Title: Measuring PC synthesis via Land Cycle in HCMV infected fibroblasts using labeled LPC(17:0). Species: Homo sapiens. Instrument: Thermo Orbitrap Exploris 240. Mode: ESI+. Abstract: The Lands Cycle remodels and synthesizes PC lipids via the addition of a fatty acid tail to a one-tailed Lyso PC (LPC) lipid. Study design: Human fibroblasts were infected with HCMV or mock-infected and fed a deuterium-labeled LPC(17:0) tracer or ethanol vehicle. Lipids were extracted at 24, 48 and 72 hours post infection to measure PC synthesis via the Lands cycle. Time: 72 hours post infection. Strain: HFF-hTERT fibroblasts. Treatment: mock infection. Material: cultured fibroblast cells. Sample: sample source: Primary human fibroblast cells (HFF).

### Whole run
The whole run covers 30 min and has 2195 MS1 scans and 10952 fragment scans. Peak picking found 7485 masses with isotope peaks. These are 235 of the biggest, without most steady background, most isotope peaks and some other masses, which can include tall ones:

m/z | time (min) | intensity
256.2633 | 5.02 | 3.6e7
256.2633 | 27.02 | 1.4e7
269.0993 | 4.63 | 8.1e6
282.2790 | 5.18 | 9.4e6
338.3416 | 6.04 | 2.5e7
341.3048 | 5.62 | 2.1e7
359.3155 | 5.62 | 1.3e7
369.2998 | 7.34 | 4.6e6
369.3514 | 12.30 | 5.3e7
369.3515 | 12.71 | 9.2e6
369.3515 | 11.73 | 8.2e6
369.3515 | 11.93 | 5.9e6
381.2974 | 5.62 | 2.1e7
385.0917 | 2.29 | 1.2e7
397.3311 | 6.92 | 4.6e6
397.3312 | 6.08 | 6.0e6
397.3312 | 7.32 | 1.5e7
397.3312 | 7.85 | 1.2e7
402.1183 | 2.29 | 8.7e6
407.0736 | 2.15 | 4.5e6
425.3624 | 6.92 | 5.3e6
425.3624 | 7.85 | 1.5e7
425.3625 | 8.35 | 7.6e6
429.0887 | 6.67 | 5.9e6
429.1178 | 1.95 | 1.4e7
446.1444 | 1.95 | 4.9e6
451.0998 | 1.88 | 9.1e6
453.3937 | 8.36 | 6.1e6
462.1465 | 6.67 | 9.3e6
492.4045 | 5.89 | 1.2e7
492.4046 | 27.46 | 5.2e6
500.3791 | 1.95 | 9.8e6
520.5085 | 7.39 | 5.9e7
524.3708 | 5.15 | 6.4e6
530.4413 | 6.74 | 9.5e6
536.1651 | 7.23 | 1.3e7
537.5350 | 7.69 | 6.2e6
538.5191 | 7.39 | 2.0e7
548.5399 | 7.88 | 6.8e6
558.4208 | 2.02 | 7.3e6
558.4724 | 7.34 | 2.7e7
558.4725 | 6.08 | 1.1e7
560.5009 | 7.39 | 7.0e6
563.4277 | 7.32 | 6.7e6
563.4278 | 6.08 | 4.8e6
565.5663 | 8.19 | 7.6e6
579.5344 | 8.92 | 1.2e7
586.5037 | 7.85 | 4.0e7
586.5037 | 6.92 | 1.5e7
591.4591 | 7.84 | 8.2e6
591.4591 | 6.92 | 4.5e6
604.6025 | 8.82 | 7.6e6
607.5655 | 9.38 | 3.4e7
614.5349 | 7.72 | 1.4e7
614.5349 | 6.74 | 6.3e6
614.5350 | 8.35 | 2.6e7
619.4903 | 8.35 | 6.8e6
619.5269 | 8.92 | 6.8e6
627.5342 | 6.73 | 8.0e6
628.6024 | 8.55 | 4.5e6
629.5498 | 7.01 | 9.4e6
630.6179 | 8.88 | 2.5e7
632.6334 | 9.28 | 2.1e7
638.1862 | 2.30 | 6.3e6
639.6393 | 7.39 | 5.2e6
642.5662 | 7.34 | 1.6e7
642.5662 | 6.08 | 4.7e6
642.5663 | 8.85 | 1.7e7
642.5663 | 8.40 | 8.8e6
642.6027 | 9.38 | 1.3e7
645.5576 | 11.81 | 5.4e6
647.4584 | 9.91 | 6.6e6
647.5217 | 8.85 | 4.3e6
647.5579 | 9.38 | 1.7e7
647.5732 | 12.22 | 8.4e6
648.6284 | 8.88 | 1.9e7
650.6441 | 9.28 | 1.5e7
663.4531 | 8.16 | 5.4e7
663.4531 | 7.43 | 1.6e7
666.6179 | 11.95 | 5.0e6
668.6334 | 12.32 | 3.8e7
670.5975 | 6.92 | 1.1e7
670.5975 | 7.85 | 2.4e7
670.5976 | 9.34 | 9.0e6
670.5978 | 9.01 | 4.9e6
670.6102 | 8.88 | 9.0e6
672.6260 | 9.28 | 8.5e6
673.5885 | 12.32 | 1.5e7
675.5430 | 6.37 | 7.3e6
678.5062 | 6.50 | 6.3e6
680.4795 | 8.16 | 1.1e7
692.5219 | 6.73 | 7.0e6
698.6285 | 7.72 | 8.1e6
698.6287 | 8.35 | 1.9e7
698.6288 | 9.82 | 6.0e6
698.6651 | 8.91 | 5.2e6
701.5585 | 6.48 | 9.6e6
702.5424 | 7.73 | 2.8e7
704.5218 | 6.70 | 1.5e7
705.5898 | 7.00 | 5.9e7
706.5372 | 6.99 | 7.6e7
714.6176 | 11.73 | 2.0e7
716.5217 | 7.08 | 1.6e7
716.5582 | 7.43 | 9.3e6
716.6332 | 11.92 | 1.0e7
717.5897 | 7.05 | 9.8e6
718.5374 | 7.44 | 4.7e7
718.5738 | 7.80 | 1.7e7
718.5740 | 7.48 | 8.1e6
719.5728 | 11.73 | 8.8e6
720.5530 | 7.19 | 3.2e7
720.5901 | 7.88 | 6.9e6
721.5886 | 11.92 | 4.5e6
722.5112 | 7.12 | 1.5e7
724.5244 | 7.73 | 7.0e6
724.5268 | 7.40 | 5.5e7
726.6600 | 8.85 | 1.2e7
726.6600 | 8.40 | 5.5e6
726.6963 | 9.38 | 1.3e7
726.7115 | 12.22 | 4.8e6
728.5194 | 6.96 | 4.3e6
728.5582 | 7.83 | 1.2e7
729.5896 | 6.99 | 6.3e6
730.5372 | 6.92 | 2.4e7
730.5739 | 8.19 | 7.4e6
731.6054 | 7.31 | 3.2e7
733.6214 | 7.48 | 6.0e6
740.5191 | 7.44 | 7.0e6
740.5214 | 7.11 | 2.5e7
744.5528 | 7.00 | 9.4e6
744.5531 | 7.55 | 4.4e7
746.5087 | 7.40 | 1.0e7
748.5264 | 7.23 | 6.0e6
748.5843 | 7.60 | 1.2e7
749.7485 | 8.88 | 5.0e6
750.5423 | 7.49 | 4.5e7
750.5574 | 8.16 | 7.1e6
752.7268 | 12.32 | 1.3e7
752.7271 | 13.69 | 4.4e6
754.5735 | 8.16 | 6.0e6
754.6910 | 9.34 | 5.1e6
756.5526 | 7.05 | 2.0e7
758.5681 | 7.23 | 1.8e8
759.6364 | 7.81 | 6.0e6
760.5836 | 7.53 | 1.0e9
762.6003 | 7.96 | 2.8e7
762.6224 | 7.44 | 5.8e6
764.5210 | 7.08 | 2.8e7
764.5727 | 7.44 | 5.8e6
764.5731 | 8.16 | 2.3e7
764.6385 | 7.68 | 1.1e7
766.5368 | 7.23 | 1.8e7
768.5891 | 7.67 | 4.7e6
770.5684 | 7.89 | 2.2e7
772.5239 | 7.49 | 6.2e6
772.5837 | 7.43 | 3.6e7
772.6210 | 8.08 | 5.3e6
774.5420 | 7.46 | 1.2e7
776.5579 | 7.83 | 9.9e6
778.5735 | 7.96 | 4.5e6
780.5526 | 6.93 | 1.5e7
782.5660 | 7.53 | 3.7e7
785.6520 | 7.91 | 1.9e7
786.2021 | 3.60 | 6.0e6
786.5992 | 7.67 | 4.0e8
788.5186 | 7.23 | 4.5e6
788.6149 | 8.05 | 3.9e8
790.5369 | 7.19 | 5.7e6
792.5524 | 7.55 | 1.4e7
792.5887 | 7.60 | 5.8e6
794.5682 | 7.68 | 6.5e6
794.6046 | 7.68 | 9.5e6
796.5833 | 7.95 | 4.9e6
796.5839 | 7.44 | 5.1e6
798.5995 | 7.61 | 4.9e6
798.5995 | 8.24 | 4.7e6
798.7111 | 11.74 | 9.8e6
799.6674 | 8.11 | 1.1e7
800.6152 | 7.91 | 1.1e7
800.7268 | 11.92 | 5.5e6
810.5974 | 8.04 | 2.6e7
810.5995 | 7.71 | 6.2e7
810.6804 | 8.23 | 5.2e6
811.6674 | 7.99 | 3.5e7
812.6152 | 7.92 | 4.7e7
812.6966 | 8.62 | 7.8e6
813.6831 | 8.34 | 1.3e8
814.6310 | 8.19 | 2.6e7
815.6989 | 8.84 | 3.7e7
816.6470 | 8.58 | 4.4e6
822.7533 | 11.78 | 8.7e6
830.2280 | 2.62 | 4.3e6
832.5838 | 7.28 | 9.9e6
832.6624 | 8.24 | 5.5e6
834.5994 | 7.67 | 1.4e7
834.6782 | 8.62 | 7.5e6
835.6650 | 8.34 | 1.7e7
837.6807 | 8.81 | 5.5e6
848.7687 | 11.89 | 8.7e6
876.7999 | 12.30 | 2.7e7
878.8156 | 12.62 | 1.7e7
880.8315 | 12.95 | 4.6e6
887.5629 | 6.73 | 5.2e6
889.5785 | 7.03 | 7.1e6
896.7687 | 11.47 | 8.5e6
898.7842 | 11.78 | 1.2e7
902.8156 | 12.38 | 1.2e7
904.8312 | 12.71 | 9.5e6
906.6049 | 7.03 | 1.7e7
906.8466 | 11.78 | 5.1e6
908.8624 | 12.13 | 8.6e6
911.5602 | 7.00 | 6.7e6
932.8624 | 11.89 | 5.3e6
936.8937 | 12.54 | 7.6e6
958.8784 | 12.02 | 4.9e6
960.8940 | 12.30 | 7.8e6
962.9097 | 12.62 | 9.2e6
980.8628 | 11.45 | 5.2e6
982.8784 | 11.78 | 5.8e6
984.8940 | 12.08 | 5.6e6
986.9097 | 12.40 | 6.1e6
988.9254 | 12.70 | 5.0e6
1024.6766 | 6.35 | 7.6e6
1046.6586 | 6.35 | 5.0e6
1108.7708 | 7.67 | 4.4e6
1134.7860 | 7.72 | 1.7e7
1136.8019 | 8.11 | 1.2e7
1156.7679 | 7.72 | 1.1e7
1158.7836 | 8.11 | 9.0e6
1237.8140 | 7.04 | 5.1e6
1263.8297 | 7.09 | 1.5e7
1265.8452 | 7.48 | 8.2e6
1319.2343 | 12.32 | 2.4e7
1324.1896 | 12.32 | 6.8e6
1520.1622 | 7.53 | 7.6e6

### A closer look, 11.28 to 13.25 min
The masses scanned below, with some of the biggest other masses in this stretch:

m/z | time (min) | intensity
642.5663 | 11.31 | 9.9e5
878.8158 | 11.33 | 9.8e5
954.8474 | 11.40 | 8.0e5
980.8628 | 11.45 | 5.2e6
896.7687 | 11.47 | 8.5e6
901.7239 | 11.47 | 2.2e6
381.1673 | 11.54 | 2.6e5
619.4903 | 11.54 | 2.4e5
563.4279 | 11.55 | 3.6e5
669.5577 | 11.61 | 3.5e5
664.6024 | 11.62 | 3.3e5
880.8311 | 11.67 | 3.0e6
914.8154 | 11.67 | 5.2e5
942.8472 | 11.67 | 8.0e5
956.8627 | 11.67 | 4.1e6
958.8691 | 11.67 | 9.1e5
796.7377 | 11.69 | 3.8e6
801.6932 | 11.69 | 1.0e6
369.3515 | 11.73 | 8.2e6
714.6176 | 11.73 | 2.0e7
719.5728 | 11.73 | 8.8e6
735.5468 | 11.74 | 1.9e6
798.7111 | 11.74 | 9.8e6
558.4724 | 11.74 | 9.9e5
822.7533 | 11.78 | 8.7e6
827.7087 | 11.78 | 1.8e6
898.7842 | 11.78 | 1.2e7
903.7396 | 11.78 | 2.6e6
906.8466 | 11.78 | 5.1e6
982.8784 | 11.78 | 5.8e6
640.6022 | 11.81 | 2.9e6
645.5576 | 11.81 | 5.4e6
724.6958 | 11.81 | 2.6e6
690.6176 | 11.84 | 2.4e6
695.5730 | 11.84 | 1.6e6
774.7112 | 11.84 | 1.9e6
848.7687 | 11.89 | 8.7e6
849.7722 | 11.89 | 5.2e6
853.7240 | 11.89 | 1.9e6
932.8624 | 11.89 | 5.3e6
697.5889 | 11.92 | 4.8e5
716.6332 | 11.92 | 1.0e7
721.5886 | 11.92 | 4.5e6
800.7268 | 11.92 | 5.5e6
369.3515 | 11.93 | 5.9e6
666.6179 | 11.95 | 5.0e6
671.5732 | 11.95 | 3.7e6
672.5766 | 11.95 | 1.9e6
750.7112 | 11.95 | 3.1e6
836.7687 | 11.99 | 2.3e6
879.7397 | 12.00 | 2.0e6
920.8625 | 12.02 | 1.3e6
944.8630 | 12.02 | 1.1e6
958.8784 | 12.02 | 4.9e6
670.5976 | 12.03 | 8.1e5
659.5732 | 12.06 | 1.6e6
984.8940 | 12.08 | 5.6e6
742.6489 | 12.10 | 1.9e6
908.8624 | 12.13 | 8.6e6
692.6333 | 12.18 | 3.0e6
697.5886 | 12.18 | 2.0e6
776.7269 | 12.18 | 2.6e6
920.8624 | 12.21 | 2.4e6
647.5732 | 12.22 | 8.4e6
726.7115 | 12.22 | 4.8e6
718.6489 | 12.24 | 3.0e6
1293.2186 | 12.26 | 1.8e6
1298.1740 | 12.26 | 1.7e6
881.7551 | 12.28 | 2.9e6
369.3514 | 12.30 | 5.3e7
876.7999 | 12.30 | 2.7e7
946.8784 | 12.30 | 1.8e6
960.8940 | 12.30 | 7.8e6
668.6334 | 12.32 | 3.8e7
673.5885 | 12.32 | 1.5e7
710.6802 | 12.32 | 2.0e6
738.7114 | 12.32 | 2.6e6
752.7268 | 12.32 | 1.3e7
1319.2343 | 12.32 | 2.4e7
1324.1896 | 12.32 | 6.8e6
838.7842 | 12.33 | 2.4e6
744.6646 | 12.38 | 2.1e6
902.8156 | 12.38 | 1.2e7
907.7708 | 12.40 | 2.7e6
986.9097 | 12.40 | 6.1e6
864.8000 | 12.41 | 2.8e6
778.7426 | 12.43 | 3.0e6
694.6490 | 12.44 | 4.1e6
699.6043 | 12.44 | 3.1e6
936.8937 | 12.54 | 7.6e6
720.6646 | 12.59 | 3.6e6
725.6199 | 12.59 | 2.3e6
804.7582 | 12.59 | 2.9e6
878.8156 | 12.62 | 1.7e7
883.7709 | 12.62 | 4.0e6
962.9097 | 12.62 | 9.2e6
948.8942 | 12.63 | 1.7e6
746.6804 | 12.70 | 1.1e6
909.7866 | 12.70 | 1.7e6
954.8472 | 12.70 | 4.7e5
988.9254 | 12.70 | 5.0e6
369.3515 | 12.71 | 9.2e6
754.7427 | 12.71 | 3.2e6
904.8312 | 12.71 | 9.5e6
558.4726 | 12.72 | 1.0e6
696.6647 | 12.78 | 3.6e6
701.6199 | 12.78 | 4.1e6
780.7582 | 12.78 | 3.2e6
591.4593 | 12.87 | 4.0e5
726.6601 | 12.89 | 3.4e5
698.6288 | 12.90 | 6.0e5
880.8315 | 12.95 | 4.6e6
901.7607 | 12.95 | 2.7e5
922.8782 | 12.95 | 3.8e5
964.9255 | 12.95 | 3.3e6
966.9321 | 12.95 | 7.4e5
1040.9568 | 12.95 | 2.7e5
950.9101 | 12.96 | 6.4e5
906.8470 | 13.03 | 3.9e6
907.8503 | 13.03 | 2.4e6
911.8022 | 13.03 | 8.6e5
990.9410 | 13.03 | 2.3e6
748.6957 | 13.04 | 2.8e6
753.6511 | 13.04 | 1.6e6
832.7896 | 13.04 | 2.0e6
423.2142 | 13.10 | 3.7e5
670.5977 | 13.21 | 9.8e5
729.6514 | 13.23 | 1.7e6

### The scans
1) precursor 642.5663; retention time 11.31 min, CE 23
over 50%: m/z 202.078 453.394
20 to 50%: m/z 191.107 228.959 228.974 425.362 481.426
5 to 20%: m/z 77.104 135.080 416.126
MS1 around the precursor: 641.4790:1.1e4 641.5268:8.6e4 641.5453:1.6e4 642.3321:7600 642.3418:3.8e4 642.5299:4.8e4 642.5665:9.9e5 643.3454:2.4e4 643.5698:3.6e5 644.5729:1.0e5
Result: Ion formula C38H76NO6+; adduct and structure open.

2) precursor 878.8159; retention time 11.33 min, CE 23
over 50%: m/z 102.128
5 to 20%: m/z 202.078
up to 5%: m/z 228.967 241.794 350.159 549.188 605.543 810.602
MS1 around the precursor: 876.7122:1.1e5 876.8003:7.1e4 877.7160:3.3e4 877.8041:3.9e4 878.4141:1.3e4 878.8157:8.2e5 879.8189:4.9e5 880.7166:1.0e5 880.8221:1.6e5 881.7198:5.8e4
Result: Ion formula probably C55H108NO6+.

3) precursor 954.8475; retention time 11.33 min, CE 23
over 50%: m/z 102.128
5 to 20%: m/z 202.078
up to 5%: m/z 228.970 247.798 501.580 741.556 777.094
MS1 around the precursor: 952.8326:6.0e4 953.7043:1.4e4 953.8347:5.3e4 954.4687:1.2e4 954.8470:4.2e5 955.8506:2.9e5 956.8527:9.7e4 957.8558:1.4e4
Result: Ion formula probably C61H112NO6+.
Peaks: m/z 202.078 C16H10+•

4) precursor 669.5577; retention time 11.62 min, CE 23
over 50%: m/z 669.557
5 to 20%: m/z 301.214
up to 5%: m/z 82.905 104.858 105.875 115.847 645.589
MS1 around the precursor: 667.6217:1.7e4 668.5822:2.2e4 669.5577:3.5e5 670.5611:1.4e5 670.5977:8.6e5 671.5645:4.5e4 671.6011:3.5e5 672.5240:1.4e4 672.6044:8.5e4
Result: A weak lead: CE 18:3, C45H74O2, [M+Na]+. This scan alone may not settle the call.
Peaks: m/z 301.214 C18H30NaO2+; m/z 669.557 C45H74NaO2+ precursor

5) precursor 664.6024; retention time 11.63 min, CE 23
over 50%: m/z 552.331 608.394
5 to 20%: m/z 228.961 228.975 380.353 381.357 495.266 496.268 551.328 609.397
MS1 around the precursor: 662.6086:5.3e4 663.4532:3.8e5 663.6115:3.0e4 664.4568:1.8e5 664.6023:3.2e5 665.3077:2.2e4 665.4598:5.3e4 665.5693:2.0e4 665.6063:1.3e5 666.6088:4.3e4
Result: Comes out with scan 4, and together they fit one molecule, C45H74O2, as [M+Na]+ there and [M+NH4]+ here. So this ion is probably C45H78NO2+.

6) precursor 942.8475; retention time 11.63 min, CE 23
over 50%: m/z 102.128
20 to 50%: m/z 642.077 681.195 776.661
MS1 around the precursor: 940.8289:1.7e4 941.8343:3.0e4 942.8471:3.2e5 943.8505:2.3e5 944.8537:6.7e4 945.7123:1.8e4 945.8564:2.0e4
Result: Ion formula C60H112NO6+; adduct and structure open. Likely class: Glycerolipids.

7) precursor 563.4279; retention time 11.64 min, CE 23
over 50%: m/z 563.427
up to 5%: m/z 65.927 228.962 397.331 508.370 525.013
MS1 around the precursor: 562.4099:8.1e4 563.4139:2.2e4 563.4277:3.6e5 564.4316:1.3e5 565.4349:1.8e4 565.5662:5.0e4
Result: Ion formula probably C32H60NaO6+. Another ion of the same compound would help confirm this.

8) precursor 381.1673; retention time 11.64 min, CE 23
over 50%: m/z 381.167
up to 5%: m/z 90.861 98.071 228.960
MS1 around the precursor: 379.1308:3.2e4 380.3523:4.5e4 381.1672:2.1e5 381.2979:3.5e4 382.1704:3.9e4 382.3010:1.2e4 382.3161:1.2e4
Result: Ion formula probably C21H26NaO5+. Another ion of the same compound would help confirm this.

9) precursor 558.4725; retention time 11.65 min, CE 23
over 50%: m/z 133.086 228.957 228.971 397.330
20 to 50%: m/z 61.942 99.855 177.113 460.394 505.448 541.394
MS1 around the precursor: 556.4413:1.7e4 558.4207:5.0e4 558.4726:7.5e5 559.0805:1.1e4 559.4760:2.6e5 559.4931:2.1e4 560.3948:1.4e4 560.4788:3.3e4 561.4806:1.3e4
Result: Ion formula C32H64NO6+; adduct and structure open. This scan alone may not settle the call. Much of the strong signal is not assigned to this ion.

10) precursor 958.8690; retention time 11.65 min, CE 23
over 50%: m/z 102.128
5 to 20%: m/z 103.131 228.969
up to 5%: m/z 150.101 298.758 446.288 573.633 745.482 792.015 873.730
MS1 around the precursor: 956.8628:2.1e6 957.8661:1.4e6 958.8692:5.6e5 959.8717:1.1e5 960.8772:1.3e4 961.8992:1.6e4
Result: Ion formula C61H114NO6+; adduct and structure open. Likely class: Glycerolipids. The selected precursor is its M+2 isotope peak.

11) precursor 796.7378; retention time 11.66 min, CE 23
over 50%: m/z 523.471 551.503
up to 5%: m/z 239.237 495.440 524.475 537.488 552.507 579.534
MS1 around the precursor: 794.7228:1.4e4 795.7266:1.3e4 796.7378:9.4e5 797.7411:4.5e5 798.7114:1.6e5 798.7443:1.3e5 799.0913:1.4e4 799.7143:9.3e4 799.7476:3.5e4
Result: [M+NH4]+ of TG 46:0, C49H94O6 (rule-based lipid annotation). Sum composition; the individual chains are not resolved.
Peaks: m/z 495.440 C31H59O4+; m/z 523.471 C33H63O4+; m/z 551.503 C35H67O4+

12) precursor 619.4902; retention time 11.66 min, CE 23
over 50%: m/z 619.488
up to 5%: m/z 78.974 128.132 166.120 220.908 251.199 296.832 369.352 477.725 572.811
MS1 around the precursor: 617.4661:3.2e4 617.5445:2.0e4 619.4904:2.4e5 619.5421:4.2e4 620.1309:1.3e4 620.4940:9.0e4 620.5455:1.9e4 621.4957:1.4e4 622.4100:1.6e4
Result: Ion formula C36H68NaO6+; adduct and structure open. Another ion of the same compound would help confirm this.

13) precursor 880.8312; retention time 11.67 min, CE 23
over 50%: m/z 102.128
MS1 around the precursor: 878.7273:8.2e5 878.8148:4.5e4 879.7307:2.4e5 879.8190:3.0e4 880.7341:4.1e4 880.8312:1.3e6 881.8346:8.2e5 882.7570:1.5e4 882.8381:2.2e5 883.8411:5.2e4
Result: Ion formula probably C55H110NO6+. This scan alone may not settle the call.

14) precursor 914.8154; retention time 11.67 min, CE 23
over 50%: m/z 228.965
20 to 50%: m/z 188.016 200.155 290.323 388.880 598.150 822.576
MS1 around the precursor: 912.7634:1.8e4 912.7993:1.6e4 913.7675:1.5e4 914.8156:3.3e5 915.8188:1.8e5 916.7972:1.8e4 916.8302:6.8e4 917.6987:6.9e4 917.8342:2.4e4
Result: Ion formula probably C58H108NO6+. Much of the strong signal is not assigned to this ion.

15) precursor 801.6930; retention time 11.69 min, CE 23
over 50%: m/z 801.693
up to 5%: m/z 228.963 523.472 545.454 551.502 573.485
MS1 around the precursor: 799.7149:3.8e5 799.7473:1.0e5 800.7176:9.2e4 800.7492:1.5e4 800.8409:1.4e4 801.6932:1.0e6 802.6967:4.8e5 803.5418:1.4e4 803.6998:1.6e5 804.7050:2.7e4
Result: Appears at about the same time as scan 11, and the two masses fit one molecule, C49H94O6, as [M+NH4]+ there and [M+Na]+ here. The ion is then C49H94NaO6+.
Peaks: m/z 523.472 C33H63O4+; m/z 545.454 C33H62NaO4+; m/z 551.502 C35H67O4+; m/z 573.485 C35H66NaO4+; m/z 801.693 C49H94NaO6+ precursor

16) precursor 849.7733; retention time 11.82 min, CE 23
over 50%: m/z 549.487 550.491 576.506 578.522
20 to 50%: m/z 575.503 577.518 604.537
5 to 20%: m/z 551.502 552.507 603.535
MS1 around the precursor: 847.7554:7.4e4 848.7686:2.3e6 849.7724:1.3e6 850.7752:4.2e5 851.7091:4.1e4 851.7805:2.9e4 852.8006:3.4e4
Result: Ion formula C53H102NO6+; adduct and structure open. The selected precursor is its M+1 isotope peak.

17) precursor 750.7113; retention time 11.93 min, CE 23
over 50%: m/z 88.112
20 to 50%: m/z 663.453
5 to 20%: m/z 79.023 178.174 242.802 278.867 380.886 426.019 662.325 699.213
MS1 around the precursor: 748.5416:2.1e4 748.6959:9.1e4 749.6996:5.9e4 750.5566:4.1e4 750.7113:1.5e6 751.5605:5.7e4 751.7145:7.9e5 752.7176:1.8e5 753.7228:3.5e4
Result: Ion formula probably C51H92NO2+. Much of the strong signal is not assigned to this ion.

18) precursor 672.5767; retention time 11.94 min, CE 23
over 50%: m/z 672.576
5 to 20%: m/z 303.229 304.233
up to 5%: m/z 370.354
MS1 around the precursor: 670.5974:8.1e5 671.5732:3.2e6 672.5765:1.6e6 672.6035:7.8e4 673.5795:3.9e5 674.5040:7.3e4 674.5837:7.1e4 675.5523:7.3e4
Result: A weak lead: CE 18:2, C45H76O2, [M+Na]+. The selected precursor is its M+1 isotope peak.

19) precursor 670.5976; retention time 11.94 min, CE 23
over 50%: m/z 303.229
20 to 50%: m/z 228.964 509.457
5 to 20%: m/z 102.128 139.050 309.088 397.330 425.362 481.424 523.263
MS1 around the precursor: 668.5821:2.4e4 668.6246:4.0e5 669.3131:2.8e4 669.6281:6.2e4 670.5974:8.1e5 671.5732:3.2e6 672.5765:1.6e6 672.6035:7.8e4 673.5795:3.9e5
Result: Ion formula C40H80NO6+; adduct and structure open.

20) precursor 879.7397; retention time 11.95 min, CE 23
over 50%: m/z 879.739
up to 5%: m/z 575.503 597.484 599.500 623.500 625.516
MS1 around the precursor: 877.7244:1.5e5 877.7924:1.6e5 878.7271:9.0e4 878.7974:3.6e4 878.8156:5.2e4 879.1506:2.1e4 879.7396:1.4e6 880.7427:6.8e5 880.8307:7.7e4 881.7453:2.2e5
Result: C55H100NaO6+; most likely C55H100O6 as [M+Na]+. No structure assigned. Likely class: Glycerolipids.
Peaks: m/z 575.503 C37H67O4+; m/z 597.484 C37H66NaO4+; m/z 599.500 C37H68NaO4+; m/z 623.500 C39H68NaO4+; m/z 625.516 C39H70NaO4+; m/z 879.739 C55H100NaO6+ precursor

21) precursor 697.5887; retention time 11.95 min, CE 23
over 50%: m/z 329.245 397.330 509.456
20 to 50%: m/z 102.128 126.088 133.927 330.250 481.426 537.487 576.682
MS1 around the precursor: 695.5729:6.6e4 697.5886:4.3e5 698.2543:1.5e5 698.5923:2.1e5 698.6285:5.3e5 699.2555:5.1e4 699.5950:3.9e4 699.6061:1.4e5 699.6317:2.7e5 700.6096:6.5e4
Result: Ion formula C47H78NaO2+; adduct and structure open. This scan alone may not settle the call. Much of the strong signal is not assigned to this ion.

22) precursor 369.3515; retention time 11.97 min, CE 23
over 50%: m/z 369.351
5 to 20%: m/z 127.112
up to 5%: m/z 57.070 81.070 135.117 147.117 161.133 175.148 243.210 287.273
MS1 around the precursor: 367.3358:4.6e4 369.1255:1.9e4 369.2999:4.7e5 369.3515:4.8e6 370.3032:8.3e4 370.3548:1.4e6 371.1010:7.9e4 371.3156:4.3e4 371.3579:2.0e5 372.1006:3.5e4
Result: Ion formula C27H45+; adduct and structure open. May be an in-source fragment.
Peaks: m/z 57.070 C4H9+; m/z 81.070 C6H9+; m/z 135.117 C10H15+; m/z 147.117 C11H15+; m/z 161.133 C12H17+; m/z 175.148 C13H19+; m/z 243.210 C18H27+; m/z 287.273 C21H35+ (loss of C6H10); m/z 369.351 C27H45+ precursor

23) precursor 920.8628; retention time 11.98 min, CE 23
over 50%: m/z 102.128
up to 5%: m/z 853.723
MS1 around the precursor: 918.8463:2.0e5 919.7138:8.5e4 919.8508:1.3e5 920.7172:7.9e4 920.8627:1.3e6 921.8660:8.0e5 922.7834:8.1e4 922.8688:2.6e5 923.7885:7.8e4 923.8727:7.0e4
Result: Ion formula probably C58H114NO6+. Likely class: Glycerolipids.

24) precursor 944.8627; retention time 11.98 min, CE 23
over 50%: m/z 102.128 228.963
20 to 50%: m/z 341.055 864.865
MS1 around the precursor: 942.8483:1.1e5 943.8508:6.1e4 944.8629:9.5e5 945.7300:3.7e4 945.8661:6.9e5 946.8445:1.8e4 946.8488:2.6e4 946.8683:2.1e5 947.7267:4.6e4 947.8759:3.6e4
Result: Ion formula probably C60H114NO6+. Much of the strong signal is not assigned to this ion.

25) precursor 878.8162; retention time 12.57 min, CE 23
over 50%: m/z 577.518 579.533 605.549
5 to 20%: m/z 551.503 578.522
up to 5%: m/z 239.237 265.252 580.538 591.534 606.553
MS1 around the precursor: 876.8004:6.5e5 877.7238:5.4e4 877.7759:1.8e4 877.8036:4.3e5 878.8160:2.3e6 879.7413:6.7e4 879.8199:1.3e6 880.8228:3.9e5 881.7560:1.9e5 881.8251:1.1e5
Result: Lipid: TG 52:1 (C55H104O6, [M+NH4]+).
Peaks: m/z 551.503 C35H67O4+; m/z 577.518 C37H69O4+; m/z 579.533 C37H71O4+; m/z 605.549 C39H73O4+

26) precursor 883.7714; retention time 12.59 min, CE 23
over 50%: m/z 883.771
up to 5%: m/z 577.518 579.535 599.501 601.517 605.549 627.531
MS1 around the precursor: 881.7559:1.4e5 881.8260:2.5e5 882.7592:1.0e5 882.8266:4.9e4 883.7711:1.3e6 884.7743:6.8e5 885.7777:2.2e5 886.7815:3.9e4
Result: Comes out with scan 25, and together they fit one molecule, C55H104O6, as [M+NH4]+ there and [M+Na]+ here. So this ion is probably C55H104NaO6+.
Peaks: m/z 577.518 C37H69O4+; m/z 579.535 C37H71O4+; m/z 599.501 C37H68NaO4+; m/z 601.517 C37H70NaO4+; m/z 627.531 C39H72NaO4+; m/z 883.771 C55H104NaO6+ precursor

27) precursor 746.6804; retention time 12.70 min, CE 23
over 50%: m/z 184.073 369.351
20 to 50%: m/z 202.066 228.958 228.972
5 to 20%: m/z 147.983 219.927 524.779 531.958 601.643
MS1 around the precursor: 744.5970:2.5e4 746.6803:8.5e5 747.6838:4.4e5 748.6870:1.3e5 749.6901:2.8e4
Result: Level 3: CE 24:4 | C51H84O2 | [M+NH4]+. The chain is known only by its carbons and double bonds.
Peaks: m/z 369.351 C27H45+

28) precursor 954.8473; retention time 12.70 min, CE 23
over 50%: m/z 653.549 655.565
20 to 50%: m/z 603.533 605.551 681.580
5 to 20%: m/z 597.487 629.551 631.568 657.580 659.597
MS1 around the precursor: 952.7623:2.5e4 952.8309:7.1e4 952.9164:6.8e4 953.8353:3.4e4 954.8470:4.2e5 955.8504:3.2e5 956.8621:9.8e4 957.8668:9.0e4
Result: Ion formula C61H112NO6+; adduct and structure open. Likely class: Glycerolipids.
Peaks: m/z 597.487 C39H65O4+; m/z 603.533 C39H71O4+; m/z 605.551 C39H73O4+; m/z 629.551 C41H73O4+; m/z 653.549 C43H73O4+; m/z 655.565 C43H75O4+; m/z 657.580 C43H77O4+; m/z 659.597 C43H79O4+; m/z 681.580 C45H77O4+

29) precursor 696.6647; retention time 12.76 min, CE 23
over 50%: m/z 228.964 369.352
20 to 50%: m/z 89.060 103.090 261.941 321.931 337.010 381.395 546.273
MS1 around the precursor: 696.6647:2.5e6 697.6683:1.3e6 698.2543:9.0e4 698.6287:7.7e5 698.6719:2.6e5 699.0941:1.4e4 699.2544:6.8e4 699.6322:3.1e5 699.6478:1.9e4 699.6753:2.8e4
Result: Fragments are those of a cholesteryl ester. Mass fits CE 20:1, C47H82O2, as [M+NH4]+. Double-bond position and branching are not determined.
Peaks: m/z 369.352 C27H45+

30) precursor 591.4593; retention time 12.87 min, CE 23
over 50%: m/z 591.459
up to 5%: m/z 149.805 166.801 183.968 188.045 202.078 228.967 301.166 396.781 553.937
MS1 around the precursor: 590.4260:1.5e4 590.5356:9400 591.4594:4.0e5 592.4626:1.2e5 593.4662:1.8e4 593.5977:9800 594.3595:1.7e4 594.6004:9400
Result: Ion formula C34H64NaO6+; adduct and structure open. Another ion of the same compound would help confirm this.

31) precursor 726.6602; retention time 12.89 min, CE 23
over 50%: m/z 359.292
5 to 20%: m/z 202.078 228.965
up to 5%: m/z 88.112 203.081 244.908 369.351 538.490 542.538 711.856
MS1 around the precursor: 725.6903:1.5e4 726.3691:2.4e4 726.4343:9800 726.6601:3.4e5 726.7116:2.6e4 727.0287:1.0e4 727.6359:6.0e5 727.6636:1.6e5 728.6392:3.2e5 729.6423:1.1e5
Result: Ion formula C44H88NO6+; adduct and structure open. This scan alone may not settle the call.

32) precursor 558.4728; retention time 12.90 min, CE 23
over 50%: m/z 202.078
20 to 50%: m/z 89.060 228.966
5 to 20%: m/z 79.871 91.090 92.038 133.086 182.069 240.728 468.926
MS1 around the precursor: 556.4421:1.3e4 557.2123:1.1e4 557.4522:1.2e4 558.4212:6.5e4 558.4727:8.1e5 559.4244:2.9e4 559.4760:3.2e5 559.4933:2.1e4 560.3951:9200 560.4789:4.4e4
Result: Ion formula C32H64NO6+; adduct and structure open. This scan alone may not settle the call.

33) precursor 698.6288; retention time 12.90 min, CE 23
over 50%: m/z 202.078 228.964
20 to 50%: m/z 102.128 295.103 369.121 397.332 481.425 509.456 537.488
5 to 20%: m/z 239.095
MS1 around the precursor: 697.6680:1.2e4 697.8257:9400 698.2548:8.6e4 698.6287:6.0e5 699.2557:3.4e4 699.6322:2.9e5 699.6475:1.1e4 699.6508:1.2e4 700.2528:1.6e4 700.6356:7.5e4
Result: Ion formula C42H84NO6+; adduct and structure open.

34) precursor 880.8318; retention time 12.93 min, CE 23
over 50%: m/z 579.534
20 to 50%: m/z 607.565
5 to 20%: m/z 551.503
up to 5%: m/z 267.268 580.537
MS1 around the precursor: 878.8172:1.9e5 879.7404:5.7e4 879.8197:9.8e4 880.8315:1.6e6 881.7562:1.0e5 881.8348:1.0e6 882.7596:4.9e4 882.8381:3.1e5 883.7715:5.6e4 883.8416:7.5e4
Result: Lipid: TG 52:0 (C55H106O6, [M+NH4]+).
Peaks: m/z 551.503 C35H67O4+; m/z 579.534 C37H71O4+; m/z 607.565 C39H75O4+

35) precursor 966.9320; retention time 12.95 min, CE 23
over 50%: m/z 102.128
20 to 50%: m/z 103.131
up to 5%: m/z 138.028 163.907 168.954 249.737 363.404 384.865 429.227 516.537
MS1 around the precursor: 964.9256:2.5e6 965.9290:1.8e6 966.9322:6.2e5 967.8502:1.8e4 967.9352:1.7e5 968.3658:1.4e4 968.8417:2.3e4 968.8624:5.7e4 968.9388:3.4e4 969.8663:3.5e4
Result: Ion formula probably C61H122NO6+. The selected precursor is its M+2 isotope peak.

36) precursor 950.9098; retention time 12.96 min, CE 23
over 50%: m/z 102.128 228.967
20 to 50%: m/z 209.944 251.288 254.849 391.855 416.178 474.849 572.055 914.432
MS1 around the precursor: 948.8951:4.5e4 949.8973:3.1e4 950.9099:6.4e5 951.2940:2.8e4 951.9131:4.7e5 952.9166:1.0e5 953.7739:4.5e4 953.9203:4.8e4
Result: Ion formula probably C60H120NO6+. Much of the strong signal is not assigned to this ion.

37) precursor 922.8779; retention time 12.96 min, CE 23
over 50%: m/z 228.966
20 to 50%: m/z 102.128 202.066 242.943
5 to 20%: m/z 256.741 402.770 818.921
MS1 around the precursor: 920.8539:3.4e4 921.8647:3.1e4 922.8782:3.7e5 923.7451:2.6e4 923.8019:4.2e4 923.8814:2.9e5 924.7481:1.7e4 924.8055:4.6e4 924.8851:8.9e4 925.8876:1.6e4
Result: Ion formula probably C58H116NO6+. Much of the strong signal is not assigned to this ion.

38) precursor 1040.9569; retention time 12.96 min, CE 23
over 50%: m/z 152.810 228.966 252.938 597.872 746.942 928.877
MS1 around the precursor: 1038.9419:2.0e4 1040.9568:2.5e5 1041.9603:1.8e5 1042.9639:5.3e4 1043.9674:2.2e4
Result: Ion formula probably C67H126NO6+.

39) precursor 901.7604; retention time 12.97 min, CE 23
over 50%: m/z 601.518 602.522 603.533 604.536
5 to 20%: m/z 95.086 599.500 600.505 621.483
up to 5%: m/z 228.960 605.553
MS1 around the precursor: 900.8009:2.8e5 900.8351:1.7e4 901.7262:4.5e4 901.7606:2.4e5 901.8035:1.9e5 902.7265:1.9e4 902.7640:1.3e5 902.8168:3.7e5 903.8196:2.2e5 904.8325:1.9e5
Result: Comes out with scan 34, and the two masses fit one molecule, C55H106O6, as [M+NH4]+ there and [M+K]+ here. That would make the ion C55H106KO6+.

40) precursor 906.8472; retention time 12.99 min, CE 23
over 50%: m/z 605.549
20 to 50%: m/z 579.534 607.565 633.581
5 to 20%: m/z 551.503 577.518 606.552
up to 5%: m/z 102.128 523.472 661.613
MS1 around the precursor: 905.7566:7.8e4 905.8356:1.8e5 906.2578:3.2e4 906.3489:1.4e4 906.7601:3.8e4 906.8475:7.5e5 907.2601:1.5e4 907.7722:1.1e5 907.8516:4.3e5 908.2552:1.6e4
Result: Level 3: TG 54:1 | C57H108O6 | [M+NH4]+. Only the total of carbons and double bonds is known.
Peaks: m/z 551.503 C35H67O4+; m/z 577.518 C37H69O4+; m/z 579.534 C37H71O4+; m/z 605.549 C39H73O4+; m/z 607.565 C39H75O4+; m/z 633.581 C41H77O4+

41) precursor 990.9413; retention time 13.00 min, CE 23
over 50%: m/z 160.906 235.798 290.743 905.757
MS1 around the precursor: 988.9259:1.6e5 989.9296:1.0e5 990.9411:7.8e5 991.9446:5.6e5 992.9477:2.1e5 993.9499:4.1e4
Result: Ion formula probably C63H124NO6+. Much of the strong signal is not assigned to this ion.

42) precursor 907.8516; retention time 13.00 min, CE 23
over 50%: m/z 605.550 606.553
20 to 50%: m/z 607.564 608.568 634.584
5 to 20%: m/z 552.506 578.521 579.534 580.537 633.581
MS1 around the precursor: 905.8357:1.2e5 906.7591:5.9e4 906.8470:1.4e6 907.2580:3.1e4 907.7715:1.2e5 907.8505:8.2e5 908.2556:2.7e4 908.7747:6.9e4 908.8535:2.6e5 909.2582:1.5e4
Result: Ion formula C57H112NO6+; adduct and structure open. The selected precursor is its M+1 isotope peak.

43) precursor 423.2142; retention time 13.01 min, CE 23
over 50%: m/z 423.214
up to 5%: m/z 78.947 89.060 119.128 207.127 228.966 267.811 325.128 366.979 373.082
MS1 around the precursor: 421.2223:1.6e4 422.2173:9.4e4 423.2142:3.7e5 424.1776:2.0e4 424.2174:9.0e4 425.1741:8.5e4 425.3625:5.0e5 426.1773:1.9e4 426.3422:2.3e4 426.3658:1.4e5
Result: Ion formula probably C24H32NaO5+. Another ion of the same compound would help confirm this.

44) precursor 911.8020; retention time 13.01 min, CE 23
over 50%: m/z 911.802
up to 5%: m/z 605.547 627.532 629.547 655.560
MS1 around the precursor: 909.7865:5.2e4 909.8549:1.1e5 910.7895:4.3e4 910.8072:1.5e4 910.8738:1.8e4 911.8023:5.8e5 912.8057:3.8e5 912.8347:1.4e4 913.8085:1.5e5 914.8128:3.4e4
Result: Comes out with scan 40, and the two masses fit one molecule, C57H108O6, as [M+NH4]+ there and [M+Na]+ here. That would make the ion C57H108NaO6+.
Peaks: m/z 605.547 C37H74NaO4+; m/z 627.532 C39H72NaO4+; m/z 629.547 C39H74NaO4+; m/z 911.802 C57H108NaO6+ precursor

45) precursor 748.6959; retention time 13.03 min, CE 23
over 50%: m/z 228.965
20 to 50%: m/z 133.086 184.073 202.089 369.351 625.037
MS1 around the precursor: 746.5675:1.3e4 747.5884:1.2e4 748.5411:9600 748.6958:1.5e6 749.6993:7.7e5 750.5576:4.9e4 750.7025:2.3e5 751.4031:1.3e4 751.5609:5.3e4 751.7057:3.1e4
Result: Ion formula probably C51H90NO2+. This scan alone may not settle the call. Much of the strong signal is not assigned to this ion.

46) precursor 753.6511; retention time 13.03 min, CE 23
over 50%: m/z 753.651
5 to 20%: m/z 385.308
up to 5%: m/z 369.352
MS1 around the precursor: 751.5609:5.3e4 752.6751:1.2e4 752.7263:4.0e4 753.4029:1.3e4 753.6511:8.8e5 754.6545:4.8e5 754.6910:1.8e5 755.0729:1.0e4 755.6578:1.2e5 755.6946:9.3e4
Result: A weak lead: CE 24:3, C51H86O2, [M+Na]+.
Peaks: m/z 369.352 C27H45+; m/z 385.308 C24H42NaO2+; m/z 753.651 C51H86NaO2+ precursor

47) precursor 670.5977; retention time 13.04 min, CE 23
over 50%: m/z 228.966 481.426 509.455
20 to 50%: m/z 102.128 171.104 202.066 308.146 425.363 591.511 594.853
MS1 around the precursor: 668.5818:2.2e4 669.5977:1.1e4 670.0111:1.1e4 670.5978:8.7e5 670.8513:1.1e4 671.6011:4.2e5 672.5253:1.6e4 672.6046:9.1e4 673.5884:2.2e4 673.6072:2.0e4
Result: Ion formula probably C40H80NO6+.

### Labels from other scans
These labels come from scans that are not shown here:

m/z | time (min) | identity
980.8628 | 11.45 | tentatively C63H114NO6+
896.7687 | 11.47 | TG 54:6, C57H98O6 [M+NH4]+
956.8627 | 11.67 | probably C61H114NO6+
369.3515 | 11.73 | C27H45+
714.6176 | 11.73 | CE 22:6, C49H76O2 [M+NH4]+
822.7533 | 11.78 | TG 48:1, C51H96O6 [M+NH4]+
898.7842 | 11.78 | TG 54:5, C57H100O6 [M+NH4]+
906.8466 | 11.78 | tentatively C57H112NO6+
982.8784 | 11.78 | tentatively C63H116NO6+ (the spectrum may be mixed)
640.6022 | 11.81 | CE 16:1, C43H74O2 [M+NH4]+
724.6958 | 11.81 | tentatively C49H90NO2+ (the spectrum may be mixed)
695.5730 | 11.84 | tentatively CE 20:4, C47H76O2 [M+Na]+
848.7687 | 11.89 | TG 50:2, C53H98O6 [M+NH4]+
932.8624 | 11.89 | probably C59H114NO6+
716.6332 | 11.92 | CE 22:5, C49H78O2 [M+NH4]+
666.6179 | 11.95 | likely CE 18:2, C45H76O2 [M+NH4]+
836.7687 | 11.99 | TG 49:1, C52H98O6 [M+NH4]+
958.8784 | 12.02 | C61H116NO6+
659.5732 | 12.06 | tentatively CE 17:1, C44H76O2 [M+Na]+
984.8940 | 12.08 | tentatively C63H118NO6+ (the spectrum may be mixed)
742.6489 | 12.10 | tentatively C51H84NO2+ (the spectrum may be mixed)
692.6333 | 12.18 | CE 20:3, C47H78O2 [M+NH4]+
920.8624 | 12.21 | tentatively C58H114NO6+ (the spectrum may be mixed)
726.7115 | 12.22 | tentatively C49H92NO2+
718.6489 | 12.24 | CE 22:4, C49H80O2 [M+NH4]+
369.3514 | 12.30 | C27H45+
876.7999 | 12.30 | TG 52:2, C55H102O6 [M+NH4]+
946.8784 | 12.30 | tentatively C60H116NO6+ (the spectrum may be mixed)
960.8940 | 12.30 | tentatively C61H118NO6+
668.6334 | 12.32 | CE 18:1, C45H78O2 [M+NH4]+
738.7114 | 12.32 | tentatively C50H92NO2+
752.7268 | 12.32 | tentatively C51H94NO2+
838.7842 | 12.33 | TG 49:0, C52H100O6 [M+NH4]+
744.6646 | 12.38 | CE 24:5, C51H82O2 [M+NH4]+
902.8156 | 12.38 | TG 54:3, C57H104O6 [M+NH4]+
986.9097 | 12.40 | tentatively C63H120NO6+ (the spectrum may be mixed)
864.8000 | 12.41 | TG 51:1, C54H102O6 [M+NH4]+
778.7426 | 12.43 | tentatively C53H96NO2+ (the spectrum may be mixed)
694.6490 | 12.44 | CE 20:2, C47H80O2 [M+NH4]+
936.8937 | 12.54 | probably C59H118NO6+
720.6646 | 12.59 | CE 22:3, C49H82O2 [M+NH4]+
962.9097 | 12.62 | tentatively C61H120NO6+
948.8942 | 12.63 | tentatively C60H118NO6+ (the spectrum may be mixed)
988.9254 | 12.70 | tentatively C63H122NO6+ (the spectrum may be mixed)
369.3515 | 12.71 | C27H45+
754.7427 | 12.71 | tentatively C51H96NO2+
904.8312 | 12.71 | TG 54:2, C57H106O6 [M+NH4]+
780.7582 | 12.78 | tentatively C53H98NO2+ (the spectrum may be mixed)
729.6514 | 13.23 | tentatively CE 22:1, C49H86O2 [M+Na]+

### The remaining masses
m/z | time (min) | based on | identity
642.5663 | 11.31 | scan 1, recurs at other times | probably C38H76NO6+ (perhaps background, or a peak's tail)
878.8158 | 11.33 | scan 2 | tentatively C55H108NO6+
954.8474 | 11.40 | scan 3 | tentatively C61H112NO6+
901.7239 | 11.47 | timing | probably [M+Na]+ of the molecule that gives 896.7687 (TG 54:6)
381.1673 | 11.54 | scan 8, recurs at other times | tentatively C21H26NaO5+ (perhaps background, or a peak's tail)
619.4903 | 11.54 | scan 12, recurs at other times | probably C36H68NaO6+ (perhaps background, or a peak's tail)
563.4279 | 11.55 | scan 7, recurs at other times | tentatively C32H60NaO6+ (perhaps background, or a peak's tail)
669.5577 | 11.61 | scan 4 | tentatively CE 18:3, C45H74O2 [M+Na]+
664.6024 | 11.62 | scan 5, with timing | probably [M+NH4]+ of the molecule that gives 669.5577 (tentatively CE 18:3)
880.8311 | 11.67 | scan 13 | tentatively C55H110NO6+
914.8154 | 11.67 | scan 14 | tentatively C58H108NO6+ (the spectrum may be mixed)
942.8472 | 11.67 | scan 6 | C60H112NO6+
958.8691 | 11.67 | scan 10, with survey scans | probably an isotope peak of 956.8627
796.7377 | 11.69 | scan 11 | TG 46:0, C49H94O6 [M+NH4]+
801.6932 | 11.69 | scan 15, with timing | probably [M+Na]+ of the molecule that gives 796.7377 (TG 46:0)
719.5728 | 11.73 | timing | probably [M+Na]+ of the molecule that gives 714.6176 (CE 22:6)
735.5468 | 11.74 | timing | probably [M+K]+ of the molecule that gives 714.6176 (CE 22:6)
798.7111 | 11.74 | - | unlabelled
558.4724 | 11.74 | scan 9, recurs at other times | probably C32H64NO6+ (the spectrum may be mixed) (perhaps background, or a peak's tail)
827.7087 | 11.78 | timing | probably [M+Na]+ of the molecule that gives 822.7533 (TG 48:1)
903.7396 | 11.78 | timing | probably [M+Na]+ of the molecule that gives 898.7842 (TG 54:5)
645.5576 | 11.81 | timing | probably [M+Na]+ of the molecule that gives 640.6022 (CE 16:1)
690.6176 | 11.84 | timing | probably [M+NH4]+ of the molecule that gives 695.5730 (tentatively CE 20:4)
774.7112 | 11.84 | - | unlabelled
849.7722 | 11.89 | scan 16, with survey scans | probably an isotope peak of 848.7687
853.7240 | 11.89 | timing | probably [M+Na]+ of the molecule that gives 848.7687 (TG 50:2)
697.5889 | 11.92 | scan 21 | probably C47H78NaO2+ (the spectrum may be mixed)
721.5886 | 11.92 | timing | probably [M+Na]+ of the molecule that gives 716.6332 (CE 22:5)
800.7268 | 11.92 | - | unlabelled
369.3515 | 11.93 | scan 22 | C27H45+
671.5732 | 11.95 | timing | probably [M+Na]+ of the molecule that gives 666.6179 (likely CE 18:2)
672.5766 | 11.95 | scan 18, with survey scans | probably an isotope peak of 671.5732
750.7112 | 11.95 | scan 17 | tentatively C51H92NO2+ (the spectrum may be mixed)
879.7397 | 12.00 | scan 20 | probably C55H100O6 [M+Na]+
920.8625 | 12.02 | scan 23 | tentatively C58H114NO6+
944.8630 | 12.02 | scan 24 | tentatively C60H114NO6+ (the spectrum may be mixed)
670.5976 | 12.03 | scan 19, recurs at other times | probably C40H80NO6+ (perhaps background, or a peak's tail)
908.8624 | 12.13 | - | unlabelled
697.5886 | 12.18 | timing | probably [M+Na]+ of the molecule that gives 692.6333 (CE 20:3)
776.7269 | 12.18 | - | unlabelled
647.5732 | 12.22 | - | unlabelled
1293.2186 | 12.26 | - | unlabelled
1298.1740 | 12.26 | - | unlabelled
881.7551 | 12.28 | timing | probably [M+Na]+ of the molecule that gives 876.7999 (TG 52:2)
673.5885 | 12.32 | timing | probably [M+Na]+ of the molecule that gives 668.6334 (CE 18:1)
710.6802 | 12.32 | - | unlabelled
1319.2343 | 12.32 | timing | probably [2M+NH4]+ of the molecule that gives 668.6334 (CE 18:1)
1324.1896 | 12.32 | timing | probably [2M+Na]+ of the molecule that gives 668.6334 (CE 18:1)
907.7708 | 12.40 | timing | probably [M+Na]+ of the molecule that gives 902.8156 (TG 54:3)
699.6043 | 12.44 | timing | probably [M+Na]+ of the molecule that gives 694.6490 (CE 20:2)
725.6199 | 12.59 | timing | probably [M+Na]+ of the molecule that gives 720.6646 (CE 22:3)
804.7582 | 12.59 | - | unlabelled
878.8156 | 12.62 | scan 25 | TG 52:1, C55H104O6 [M+NH4]+
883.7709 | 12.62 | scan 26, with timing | probably [M+Na]+ of the molecule that gives 878.8156 (TG 52:1)
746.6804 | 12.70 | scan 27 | CE 24:4, C51H84O2 [M+NH4]+
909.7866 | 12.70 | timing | probably [M+Na]+ of the molecule that gives 904.8312 (TG 54:2)
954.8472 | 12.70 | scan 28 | C61H112NO6+
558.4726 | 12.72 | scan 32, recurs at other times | probably C32H64NO6+ (perhaps background, or a peak's tail)
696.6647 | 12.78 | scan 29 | CE 20:1, C47H82O2 [M+NH4]+
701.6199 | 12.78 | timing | probably [M+Na]+ of the molecule that gives 696.6647 (CE 20:1)
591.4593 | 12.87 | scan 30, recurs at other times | probably C34H64NaO6+ (perhaps background, or a peak's tail)
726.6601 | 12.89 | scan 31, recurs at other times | probably C44H88NO6+ (perhaps background, or a peak's tail)
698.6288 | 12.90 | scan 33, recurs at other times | probably C42H84NO6+ (perhaps background, or a peak's tail)
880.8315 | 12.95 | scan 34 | TG 52:0, C55H106O6 [M+NH4]+
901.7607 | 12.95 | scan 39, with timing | probably [M+K]+ of the molecule that gives 880.8315 (TG 52:0)
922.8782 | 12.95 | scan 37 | tentatively C58H116NO6+ (the spectrum may be mixed)
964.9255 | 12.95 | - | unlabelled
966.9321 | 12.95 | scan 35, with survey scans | probably an isotope peak of 964.9255
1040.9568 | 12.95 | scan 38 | tentatively C67H126NO6+
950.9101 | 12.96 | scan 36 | tentatively C60H120NO6+ (the spectrum may be mixed)
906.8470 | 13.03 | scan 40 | TG 54:1, C57H108O6 [M+NH4]+
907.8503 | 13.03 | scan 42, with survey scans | probably an isotope peak of 906.8470
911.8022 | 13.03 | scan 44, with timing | probably [M+Na]+ of the molecule that gives 906.8470 (TG 54:1)
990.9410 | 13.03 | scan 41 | tentatively C63H124NO6+ (the spectrum may be mixed)
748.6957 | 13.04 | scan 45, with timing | probably [M+NH4]+ of the molecule that gives 753.6511 (tentatively CE 24:3)
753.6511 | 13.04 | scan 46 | tentatively CE 24:3, C51H86O2 [M+Na]+
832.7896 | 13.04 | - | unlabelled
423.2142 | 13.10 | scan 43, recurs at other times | tentatively C24H32NaO5+ (perhaps background, or a peak's tail)
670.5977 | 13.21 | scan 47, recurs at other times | tentatively C40H80NO6+ (perhaps background, or a peak's tail)

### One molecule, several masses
- At 11.47 min, 2 masses probably come from one molecule, TG 54:6 (C57H98O6): 896.7687 [M+NH4]+ and 901.7239 [M+Na]+.
- At 11.61 min, 2 masses probably come from one molecule, tentatively CE 18:3 (C45H74O2): 669.5577 [M+Na]+ and 664.6024 [M+NH4]+.
- At 11.69 min, 2 masses probably come from one molecule, TG 46:0 (C49H94O6): 796.7377 [M+NH4]+ and 801.6932 [M+Na]+.
- At 11.73 min, 3 masses probably come from one molecule, CE 22:6 (C49H76O2): 714.6176 [M+NH4]+, 719.5728 [M+Na]+ and 735.5468 [M+K]+.
- At 11.78 min, 2 masses probably come from one molecule, TG 54:5 (C57H100O6): 898.7842 [M+NH4]+ and 903.7396 [M+Na]+.
- At 11.78 min, 2 masses probably come from one molecule, TG 48:1 (C51H96O6): 822.7533 [M+NH4]+ and 827.7087 [M+Na]+.
- At 11.81 min, 2 masses probably come from one molecule, CE 16:1 (C43H74O2): 640.6022 [M+NH4]+ and 645.5576 [M+Na]+.
- At 11.84 min, 2 masses probably come from one molecule, tentatively CE 20:4 (C47H76O2): 695.5730 [M+Na]+ and 690.6176 [M+NH4]+.
- At 11.89 min, 2 masses probably come from one molecule, TG 50:2 (C53H98O6): 848.7687 [M+NH4]+ and 853.7240 [M+Na]+.
- At 11.92 min, 2 masses probably come from one molecule, CE 22:5 (C49H78O2): 716.6332 [M+NH4]+ and 721.5886 [M+Na]+.
- At 11.95 min, 2 masses probably come from one molecule, likely CE 18:2 (C45H76O2): 666.6179 [M+NH4]+ and 671.5732 [M+Na]+.
- At 12.18 min, 2 masses probably come from one molecule, CE 20:3 (C47H78O2): 692.6333 [M+NH4]+ and 697.5886 [M+Na]+.
- At 12.30 min, 2 masses probably come from one molecule, TG 52:2 (C55H102O6): 876.7999 [M+NH4]+ and 881.7551 [M+Na]+.
- At 12.32 min, 4 masses probably come from one molecule, CE 18:1 (C45H78O2): 668.6334 [M+NH4]+, 673.5885 [M+Na]+, 1324.1896 [2M+Na]+ and 1319.2343 [2M+NH4]+.
- At 12.38 min, 2 masses probably come from one molecule, TG 54:3 (C57H104O6): 902.8156 [M+NH4]+ and 907.7708 [M+Na]+.
- At 12.44 min, 2 masses probably come from one molecule, CE 20:2 (C47H80O2): 694.6490 [M+NH4]+ and 699.6043 [M+Na]+.
- At 12.59 min, 2 masses probably come from one molecule, CE 22:3 (C49H82O2): 720.6646 [M+NH4]+ and 725.6199 [M+Na]+.
- At 12.62 min, 2 masses probably come from one molecule, TG 52:1 (C55H104O6): 878.8156 [M+NH4]+ and 883.7709 [M+Na]+.
- At 12.71 min, 2 masses probably come from one molecule, TG 54:2 (C57H106O6): 904.8312 [M+NH4]+ and 909.7866 [M+Na]+.
- At 12.78 min, 2 masses probably come from one molecule, CE 20:1 (C47H82O2): 696.6647 [M+NH4]+ and 701.6199 [M+Na]+.
- At 12.95 min, 2 masses probably come from one molecule, TG 52:0 (C55H106O6): 880.8315 [M+NH4]+ and 901.7607 [M+K]+.
- At 13.03 min, 2 masses probably come from one molecule, TG 54:1 (C57H108O6): 906.8470 [M+NH4]+ and 911.8022 [M+Na]+.
- At 13.04 min, 2 masses probably come from one molecule, tentatively CE 24:3 (C51H86O2): 753.6511 [M+Na]+ and 748.6957 [M+NH4]+.